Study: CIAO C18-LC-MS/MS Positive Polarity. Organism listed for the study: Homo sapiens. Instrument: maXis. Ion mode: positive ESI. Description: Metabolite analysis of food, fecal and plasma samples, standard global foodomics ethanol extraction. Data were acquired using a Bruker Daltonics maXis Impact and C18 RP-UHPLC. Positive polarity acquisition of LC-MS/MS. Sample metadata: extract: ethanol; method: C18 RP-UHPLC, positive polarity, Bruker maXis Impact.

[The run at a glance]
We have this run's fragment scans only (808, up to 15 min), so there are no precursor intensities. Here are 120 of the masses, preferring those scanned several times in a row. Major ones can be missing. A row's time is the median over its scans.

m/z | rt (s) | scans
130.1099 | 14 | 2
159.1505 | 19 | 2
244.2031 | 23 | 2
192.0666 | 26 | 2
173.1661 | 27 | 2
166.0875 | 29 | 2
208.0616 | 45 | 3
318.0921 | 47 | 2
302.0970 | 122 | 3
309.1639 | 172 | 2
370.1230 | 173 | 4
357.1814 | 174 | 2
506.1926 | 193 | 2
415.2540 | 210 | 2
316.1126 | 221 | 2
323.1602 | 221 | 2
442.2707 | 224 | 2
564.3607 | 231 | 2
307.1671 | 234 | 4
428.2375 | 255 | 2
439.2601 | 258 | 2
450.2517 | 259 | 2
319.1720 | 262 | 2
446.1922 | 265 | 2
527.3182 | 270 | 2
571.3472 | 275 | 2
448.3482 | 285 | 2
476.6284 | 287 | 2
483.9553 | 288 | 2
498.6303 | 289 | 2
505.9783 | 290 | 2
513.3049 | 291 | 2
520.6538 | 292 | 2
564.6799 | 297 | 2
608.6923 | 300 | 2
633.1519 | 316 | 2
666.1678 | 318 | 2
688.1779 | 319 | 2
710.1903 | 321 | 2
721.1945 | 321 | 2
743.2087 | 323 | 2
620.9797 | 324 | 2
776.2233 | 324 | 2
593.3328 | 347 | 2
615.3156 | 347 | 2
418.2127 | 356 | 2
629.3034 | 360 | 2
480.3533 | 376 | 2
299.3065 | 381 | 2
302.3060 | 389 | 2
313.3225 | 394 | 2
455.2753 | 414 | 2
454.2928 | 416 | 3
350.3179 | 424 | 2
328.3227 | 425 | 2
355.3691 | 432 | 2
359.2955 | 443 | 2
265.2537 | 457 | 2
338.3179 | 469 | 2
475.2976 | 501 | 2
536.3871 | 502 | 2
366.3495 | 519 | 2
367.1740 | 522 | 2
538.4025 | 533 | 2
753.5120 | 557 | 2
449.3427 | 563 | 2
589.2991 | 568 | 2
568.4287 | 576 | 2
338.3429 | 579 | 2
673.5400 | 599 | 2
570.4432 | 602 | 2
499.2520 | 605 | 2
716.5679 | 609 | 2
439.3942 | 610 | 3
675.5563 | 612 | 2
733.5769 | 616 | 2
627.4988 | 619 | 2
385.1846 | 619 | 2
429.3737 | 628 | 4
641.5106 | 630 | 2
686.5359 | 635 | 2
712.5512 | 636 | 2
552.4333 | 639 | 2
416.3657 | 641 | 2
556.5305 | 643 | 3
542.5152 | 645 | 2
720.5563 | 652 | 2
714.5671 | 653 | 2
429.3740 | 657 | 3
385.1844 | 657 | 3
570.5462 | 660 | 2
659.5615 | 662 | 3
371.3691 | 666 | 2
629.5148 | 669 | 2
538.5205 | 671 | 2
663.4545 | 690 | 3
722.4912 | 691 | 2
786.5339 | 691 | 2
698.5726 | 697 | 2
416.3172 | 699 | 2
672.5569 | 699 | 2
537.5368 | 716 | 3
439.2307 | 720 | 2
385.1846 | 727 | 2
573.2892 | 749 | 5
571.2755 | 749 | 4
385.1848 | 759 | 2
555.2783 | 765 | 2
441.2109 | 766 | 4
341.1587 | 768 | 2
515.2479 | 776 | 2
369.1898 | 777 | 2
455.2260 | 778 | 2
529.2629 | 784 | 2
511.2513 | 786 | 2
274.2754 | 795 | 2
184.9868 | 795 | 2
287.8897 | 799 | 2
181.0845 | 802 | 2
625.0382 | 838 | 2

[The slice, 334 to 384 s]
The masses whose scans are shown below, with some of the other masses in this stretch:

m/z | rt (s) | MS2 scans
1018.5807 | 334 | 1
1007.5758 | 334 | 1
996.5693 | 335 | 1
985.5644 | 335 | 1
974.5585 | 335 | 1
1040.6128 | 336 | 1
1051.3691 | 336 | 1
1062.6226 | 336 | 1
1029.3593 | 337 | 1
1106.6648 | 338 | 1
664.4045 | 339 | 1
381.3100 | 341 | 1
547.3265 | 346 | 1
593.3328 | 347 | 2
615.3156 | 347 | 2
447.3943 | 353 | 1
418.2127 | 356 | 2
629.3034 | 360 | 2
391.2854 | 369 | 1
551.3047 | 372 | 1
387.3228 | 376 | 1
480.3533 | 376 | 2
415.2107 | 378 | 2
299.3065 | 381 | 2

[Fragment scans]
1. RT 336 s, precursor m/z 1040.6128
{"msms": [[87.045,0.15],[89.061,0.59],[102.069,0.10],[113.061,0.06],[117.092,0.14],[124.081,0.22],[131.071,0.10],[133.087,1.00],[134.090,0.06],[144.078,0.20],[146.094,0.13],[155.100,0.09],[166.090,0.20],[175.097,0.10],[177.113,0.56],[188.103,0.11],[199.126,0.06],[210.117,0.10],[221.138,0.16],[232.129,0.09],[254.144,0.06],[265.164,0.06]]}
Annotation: Low-mass fragments fit 144.078 C5H10N3O2+, 113.061 C6H9O2+, 89.061 C4H9O2+, 87.045 C4H7O2+. Often a marker: 89.061 (polyethylene glycol unit); isomers are possible.

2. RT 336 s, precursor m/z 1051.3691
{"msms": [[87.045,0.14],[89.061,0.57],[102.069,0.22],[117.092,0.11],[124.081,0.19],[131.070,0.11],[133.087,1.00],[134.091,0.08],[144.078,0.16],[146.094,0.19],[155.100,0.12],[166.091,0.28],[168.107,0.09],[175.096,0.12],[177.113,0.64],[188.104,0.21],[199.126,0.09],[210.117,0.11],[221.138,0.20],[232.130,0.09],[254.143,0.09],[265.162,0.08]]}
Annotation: Low-mass fragments fit 89.061 C4H9O2+, 87.045 C4H7O2+. Often a marker: 89.061 (polyethylene glycol unit); isomers are possible.

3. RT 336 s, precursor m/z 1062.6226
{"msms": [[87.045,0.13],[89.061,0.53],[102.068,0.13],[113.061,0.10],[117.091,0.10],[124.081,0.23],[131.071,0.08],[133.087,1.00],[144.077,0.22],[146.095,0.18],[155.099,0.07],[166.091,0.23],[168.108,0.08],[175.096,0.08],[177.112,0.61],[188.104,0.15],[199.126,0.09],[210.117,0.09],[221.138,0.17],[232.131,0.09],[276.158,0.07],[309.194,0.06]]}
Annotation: Low-mass fragments fit 113.061 C6H9O2+, 89.061 C4H9O2+, 87.045 C4H7O2+. Often a marker: 89.061 (polyethylene glycol unit); isomers are possible.

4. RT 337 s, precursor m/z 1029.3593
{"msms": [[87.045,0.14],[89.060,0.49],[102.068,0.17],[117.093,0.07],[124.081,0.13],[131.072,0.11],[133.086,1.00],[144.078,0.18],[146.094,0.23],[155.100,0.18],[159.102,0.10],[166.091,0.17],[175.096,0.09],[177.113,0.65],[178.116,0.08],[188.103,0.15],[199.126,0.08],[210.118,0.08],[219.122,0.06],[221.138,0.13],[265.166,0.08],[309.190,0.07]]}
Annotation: Low-mass fragments fit 131.072 C6H11O3+, 117.093 C6H13O2+, 89.060 C4H9O2+, 87.045 C4H7O2+. Often a marker: 89.060 (polyethylene glycol unit); isomers are possible.

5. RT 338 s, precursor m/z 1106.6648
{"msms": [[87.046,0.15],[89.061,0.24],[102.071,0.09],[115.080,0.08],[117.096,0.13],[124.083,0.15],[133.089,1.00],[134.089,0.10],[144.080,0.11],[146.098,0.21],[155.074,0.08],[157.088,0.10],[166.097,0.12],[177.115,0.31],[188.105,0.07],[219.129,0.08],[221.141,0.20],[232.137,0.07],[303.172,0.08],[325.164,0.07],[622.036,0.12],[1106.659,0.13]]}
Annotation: Low-mass fragments fit 157.088 C8H13O3+, 146.098 C10H12N+, 89.061 C4H9O2+, 87.046 C4H7O2+. Often a marker: 89.061 (polyethylene glycol unit); isomers are possible.

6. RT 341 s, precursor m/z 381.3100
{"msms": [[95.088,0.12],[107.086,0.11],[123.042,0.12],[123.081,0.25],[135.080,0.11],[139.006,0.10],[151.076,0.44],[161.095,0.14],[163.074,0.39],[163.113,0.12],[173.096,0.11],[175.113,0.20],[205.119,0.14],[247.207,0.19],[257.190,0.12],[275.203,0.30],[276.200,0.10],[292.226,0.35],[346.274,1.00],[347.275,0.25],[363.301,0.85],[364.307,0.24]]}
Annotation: Neutral losses: H2O to 363.301, H2O + NH3 to 346.274. Low-mass fragments fit 163.113 C11H15O+.

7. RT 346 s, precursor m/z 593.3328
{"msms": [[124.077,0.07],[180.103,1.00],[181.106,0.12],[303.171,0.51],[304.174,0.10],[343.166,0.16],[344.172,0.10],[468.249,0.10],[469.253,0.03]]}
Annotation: Tentatively Urobilinogen, CCC1=C(C)C(Cc2[nH]c(Cc3[nH]c(CC4NC(=O)C(C)=C4CC)c(C)c3CCC(=O)O)c(CCC(=O)O)c2C)NC1=O (C33H44N4O6, [M+H]+). Likely class: Tetrapyrroles and derivatives.
Fragment ions:
- 344.172: C14H24N4O6+•
- 180.103: C10H14NO2+
- 124.077: C7H10NO+
Candidates for C33H44N4O6 [M+H]+, with the chance of each:
- Urobilinogen, CCC1=C(C)C(Cc2[nH]c(Cc3[nH]c(CC4NC(=O)C(C)=C4CC)c(C)c3CCC(=O)O)c(CCC(=O)O)c2C)NC1=O: 69%
- CCC1=C(C)C(Cc2[nH]c(Cc3[nH]c(CC4NC(=O)C(CC)=C4C)c(C)c3CCC(=O)O)c(CCC(=O)O)c2C)NC1=O: 6%
- none of these: 25%

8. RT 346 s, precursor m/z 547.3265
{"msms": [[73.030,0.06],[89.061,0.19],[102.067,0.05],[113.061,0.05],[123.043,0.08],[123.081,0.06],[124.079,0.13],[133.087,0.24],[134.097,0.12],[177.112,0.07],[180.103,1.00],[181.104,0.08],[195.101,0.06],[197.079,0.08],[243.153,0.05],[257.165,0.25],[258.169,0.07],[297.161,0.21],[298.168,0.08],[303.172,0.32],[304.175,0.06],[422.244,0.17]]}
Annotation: Ion formula probably C32H43N4O4+. A better scan would help confirm this.
Fragment ions:
- 303.172: C17H23N2O3+
- 297.161: C18H21N2O2+
- 180.103: C10H14NO2+
- 134.097: C9H12N+
- 113.061: C6H9O2+
- 102.067: C3H8N3O+
- 73.030: C3H5O2+

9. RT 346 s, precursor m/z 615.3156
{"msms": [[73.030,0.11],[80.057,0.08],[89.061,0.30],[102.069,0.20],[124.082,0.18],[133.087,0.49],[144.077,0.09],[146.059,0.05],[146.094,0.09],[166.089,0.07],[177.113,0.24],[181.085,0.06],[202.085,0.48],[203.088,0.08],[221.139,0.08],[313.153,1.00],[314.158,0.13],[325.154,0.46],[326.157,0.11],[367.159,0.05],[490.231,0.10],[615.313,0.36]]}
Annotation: Appears at about the same time as scan 7, and together they fit one molecule, C33H44N4O6, as [M+H]+ there and [M+Na]+ here. Tentatively Urobilinogen, CCC1=C(C)C(Cc2[nH]c(Cc3[nH]c(CC4NC(=O)C(C)=C4CC)c(C)c3CCC(=O)O)c(CCC(=O)O)c2C)NC1=O (C33H44N4O6, [M+Na]+). Likely class: Tetrapyrroles and derivatives.
Fragment ions:
- 615.313: C33H44N4NaO6+ (precursor)
- 367.159: C22H23O5+
- 181.085: C8H14NaO3+
- 146.059: C7H9NNaO+
- 144.077: C5H10N3O2+
Candidates for C33H44N4O6 [M+Na]+, with the chance of each:
- Urobilinogen, CCC1=C(C)C(Cc2[nH]c(Cc3[nH]c(CC4NC(=O)C(C)=C4CC)c(C)c3CCC(=O)O)c(CCC(=O)O)c2C)NC1=O: 53%
- CCC1=C(C)C(Cc2[nH]c(Cc3[nH]c(CC4NC(=O)C(CC)=C4C)c(C)c3CCC(=O)O)c(CCC(=O)O)c2C)NC1=O: 10%
- none of these: 37%

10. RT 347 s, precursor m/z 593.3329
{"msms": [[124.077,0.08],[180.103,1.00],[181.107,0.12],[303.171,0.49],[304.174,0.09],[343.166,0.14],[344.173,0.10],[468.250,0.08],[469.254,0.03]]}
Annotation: Tentatively Urobilinogen, CCC1=C(C)C(Cc2[nH]c(Cc3[nH]c(CC4NC(=O)C(C)=C4CC)c(C)c3CCC(=O)O)c(CCC(=O)O)c2C)NC1=O (C33H44N4O6, [M+H]+). Likely class: Tetrapyrroles and derivatives.
Fragment ions:
- 344.173: C14H24N4O6+•
- 180.103: C10H14NO2+
- 124.077: C7H10NO+
Candidates for C33H44N4O6 [M+H]+, with the chance of each:
- Urobilinogen, CCC1=C(C)C(Cc2[nH]c(Cc3[nH]c(CC4NC(=O)C(C)=C4CC)c(C)c3CCC(=O)O)c(CCC(=O)O)c2C)NC1=O: 69%
- CCC1=C(C)C(Cc2[nH]c(Cc3[nH]c(CC4NC(=O)C(CC)=C4C)c(C)c3CCC(=O)O)c(CCC(=O)O)c2C)NC1=O: 6%
- none of these: 25%

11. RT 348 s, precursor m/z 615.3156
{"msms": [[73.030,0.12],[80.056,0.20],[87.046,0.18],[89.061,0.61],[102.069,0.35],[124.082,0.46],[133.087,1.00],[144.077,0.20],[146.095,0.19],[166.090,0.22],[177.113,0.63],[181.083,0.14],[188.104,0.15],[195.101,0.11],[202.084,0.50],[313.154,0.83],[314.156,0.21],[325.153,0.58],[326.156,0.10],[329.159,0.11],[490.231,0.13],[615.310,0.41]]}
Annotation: Comes out with scan 7, and the two masses fit one molecule, C33H44N4O6, as [M+H]+ there and [M+Na]+ here. Tentatively Urobilinogen, CCC1=C(C)C(Cc2[nH]c(Cc3[nH]c(CC4NC(=O)C(C)=C4CC)c(C)c3CCC(=O)O)c(CCC(=O)O)c2C)NC1=O (C33H44N4O6, [M+Na]+). Likely class: Tetrapyrroles and derivatives.
Fragment ions:
- 329.159: C15H22N4NaO3+
- 202.084: C7H12N3O4+
- 195.101: C9H16NaO3+
- 188.104: C7H14N3O3+
- 181.083: C5H13N2O5+
- 144.077: C5H10N3O2+
- 87.046: C4H7O2+
- 73.030: C3H5O2+
Candidates for C33H44N4O6 [M+Na]+, with the chance of each:
- Urobilinogen, CCC1=C(C)C(Cc2[nH]c(Cc3[nH]c(CC4NC(=O)C(C)=C4CC)c(C)c3CCC(=O)O)c(CCC(=O)O)c2C)NC1=O: 52%
- CCC1=C(C)C(Cc2[nH]c(Cc3[nH]c(CC4NC(=O)C(CC)=C4C)c(C)c3CCC(=O)O)c(CCC(=O)O)c2C)NC1=O: 10%
- none of these: 38%

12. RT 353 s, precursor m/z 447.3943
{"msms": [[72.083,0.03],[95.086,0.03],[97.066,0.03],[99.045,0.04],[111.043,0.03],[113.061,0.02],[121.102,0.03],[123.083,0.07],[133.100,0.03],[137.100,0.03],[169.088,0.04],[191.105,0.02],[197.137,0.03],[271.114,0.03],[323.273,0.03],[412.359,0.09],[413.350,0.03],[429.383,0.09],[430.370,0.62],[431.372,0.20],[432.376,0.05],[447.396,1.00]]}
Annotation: Ion formula C28H51N2O2+; adduct and structure open.
Fragment ions:
- 447.396: C28H51N2O2+ (precursor)
- 430.370: C28H48NO2+
- 412.359: C28H46NO+
- 323.273: C19H35N2O2+
- 121.102: C9H13+
- 99.045: C5H7O2+
- 97.066: C6H9O+
- 95.086: C7H11+

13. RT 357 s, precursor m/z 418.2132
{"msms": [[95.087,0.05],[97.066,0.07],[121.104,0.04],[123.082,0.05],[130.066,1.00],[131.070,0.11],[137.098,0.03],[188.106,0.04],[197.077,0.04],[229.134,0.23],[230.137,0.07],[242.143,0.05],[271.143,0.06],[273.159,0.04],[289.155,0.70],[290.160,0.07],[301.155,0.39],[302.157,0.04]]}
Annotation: Low-mass fragments fit 130.066 C9H8N+, 95.087 C7H11+. Often a marker: 130.066 (indole methylene); isomers are possible.

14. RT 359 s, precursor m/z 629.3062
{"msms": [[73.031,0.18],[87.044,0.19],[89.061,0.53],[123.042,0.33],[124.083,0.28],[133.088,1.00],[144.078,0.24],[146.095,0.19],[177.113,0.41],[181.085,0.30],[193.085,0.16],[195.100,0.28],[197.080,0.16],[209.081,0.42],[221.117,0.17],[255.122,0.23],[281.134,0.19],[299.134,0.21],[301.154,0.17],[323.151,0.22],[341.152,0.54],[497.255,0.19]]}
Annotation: Low-mass fragments fit 133.088 C6H13O3+, 89.061 C4H9O2+. Often a marker: 133.088 (polyethylene glycol unit), 89.061 (polyethylene glycol unit); isomers are possible.

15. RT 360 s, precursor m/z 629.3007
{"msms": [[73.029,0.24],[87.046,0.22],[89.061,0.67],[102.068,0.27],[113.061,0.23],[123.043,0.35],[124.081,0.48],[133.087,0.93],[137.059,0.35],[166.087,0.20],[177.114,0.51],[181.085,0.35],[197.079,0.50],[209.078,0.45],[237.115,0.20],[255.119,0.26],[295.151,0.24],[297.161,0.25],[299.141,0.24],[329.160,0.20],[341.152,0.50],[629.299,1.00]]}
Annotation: Low-mass fragments fit 133.087 C6H13O3+, 113.061 C6H9O2+, 89.061 C4H9O2+, 73.029 C3H5O2+. Often a marker: 133.087 (polyethylene glycol unit), 89.061 (polyethylene glycol unit); isomers are possible.

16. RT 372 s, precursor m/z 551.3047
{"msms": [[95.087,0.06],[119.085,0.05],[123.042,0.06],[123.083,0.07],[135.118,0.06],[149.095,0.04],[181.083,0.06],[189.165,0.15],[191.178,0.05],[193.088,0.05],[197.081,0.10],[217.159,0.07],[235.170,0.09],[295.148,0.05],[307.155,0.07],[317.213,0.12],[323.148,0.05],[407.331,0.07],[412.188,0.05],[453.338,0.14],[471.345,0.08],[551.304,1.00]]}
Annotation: Low-mass fragments fit 135.118 C10H15+, 95.087 C7H11+.

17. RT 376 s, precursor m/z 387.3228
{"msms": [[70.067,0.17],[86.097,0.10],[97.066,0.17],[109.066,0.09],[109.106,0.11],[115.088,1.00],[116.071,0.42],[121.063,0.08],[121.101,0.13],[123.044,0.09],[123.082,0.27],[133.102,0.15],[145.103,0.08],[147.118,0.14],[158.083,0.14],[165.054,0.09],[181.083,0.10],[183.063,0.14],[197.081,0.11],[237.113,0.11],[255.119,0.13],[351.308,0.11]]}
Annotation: Likely formula C21H42N2O4 ([M+H]+, ion C21H43N2O4+).
Fragment ions:
- 158.083: C7H12NO3+
- 147.118: C11H15+
- 145.103: C11H13+
- 133.102: C10H13+
- 121.101: C9H13+
- 116.071: C5H10NO2+
- 115.088: C5H11N2O+
- 109.066: C7H9O+
- 97.066: C6H9O+
- 86.097: C5H12N+

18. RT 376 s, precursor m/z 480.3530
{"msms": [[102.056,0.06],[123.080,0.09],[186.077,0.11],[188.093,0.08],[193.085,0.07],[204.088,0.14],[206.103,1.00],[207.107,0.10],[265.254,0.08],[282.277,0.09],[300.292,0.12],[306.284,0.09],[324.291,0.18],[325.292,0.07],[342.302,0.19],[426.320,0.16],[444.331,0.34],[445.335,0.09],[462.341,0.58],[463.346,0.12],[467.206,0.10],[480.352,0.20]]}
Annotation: Neutral losses: C6H12O6 to 300.292. Low-mass fragments fit 102.056 C4H8NO2+.

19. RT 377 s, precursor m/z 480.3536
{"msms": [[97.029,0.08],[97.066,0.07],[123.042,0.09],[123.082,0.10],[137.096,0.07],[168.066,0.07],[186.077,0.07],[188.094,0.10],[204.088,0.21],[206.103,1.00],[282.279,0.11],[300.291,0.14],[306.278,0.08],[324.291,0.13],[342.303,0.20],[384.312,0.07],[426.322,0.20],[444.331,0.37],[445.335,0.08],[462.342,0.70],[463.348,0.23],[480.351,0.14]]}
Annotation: Likely formula C24H49NO8 ([M+H]+, ion C24H50NO8+).

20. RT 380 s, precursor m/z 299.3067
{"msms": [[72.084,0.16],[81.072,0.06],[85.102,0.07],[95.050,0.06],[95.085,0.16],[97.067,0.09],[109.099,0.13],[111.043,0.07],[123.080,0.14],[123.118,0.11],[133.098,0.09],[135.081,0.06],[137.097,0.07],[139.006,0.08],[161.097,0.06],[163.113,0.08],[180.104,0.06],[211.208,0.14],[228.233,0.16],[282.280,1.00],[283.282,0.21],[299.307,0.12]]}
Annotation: Ion formula C18H39N2O+; adduct and structure open.
Fragment ions:
- 299.307: C18H39N2O+ (precursor)
- 282.280: C18H36NO+
- 228.233: C14H30NO+
- 211.208: C14H27O+
- 137.097: C9H13O+
- 123.118: C9H15+
- 97.067: C6H9O+
- 95.085: C7H11+
- 95.050: C6H7O+
- 85.102: C6H13+
- 81.072: C6H9+
Candidates for C18H38N2O [M+H]+, with the chance of each:
- N-(4-aminobutyl)tetradecanamide, CCCCCCCCCCCCCC(=O)NCCCCN: 12%
- CCCCCCCCCCCCCCC(=O)NCCCN (in silico): 3%
- none of these: 85%

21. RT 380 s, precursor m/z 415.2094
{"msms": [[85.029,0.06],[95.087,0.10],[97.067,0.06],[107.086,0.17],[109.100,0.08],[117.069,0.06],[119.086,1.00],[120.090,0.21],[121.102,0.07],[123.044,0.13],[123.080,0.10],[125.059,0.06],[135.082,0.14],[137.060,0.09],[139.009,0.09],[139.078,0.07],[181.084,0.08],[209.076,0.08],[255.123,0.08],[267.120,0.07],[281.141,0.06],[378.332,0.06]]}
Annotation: [M+Na]+ of C22H32O6, probably CC(=O)OC1(C)C(OC(=O)C2(C)OC2C)CCC2(C)CC(=O)C(=C(C)C)CC21. Likely class: Prenol lipids.
Fragment ions:
- 281.141: C15H21O5+
- 181.084: C8H14NaO3+
- 135.082: C9H11O+
- 125.059: C5H10NaO2+
- 121.102: C9H13+
- 119.086: C9H11+
- 107.086: C8H11+
- 95.087: C7H11+
- 85.029: C4H5O2+
Candidates for C22H32O6 [M+Na]+, with the chance of each:
- CC(=O)OC1(C)C(OC(=O)C2(C)OC2C)CCC2(C)CC(=O)C(=C(C)C)CC21: 81%
- none of these: 19%

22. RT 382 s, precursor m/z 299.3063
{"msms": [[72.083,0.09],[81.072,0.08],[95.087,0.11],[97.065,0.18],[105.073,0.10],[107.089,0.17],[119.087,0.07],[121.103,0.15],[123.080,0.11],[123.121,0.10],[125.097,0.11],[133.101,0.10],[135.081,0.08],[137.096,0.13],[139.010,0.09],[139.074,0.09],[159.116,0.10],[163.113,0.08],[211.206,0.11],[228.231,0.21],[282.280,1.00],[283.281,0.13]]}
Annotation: Tentatively N-(4-aminobutyl)tetradecanamide, CCCCCCCCCCCCCC(=O)NCCCCN or a related isomer (C18H38N2O, [M+H]+).
Fragment ions:
- 282.280: C18H36NO+
- 211.206: C14H27O+
- 125.097: C8H13O+
- 121.103: C9H13+
- 119.087: C9H11+
- 97.065: C6H9O+
- 95.087: C7H11+

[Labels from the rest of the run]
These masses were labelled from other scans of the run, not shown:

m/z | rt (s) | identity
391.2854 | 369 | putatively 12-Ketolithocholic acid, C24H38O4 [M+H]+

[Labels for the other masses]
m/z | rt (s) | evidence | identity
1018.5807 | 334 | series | likely an ethoxylated polymer, one of a series 44.026 Da apart in neutral mass
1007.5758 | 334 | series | likely an ethoxylated polymer, one of a series 44.026 Da apart in neutral mass
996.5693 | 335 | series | likely an ethoxylated polymer, one of a series 44.026 Da apart in neutral mass
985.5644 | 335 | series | likely an ethoxylated polymer, one of a series 44.026 Da apart in neutral mass
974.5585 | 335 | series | likely an ethoxylated polymer, one of a series 44.026 Da apart in neutral mass
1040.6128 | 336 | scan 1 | no label
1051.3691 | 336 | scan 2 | no label
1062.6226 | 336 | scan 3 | no label
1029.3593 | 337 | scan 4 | no label
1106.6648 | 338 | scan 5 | no label
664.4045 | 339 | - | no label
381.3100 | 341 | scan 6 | no label
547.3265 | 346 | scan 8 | tentatively C32H43N4O4+
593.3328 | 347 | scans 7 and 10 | tentatively Urobilinogen, C33H44N4O6 [M+H]+
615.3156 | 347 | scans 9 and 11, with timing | probably [M+Na]+ of the molecule that gives 593.3328 (tentatively Urobilinogen)
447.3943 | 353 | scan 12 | C28H51N2O2+
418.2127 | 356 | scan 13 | no label
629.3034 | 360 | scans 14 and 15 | no label
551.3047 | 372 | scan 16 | no label
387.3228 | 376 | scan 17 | probably C21H42N2O4 [M+H]+
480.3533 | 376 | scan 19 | probably C24H49NO8 [M+H]+
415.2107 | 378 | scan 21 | likely CC(=O)OC1(C)C(OC(=O)C2(C)OC2C)CCC2(C)CC(=O)C(=C(C)C)CC21, C22H32O6 [M+Na]+
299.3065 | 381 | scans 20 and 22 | tentatively N-(4-aminobutyl)tetradecanamide or an isomer, C18H38N2O [M+H]+

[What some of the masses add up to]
- At 347 s, 2 masses probably come from one molecule, tentatively Urobilinogen (C33H44N4O6): 593.3328 [M+H]+ and 615.3156 [M+Na]+.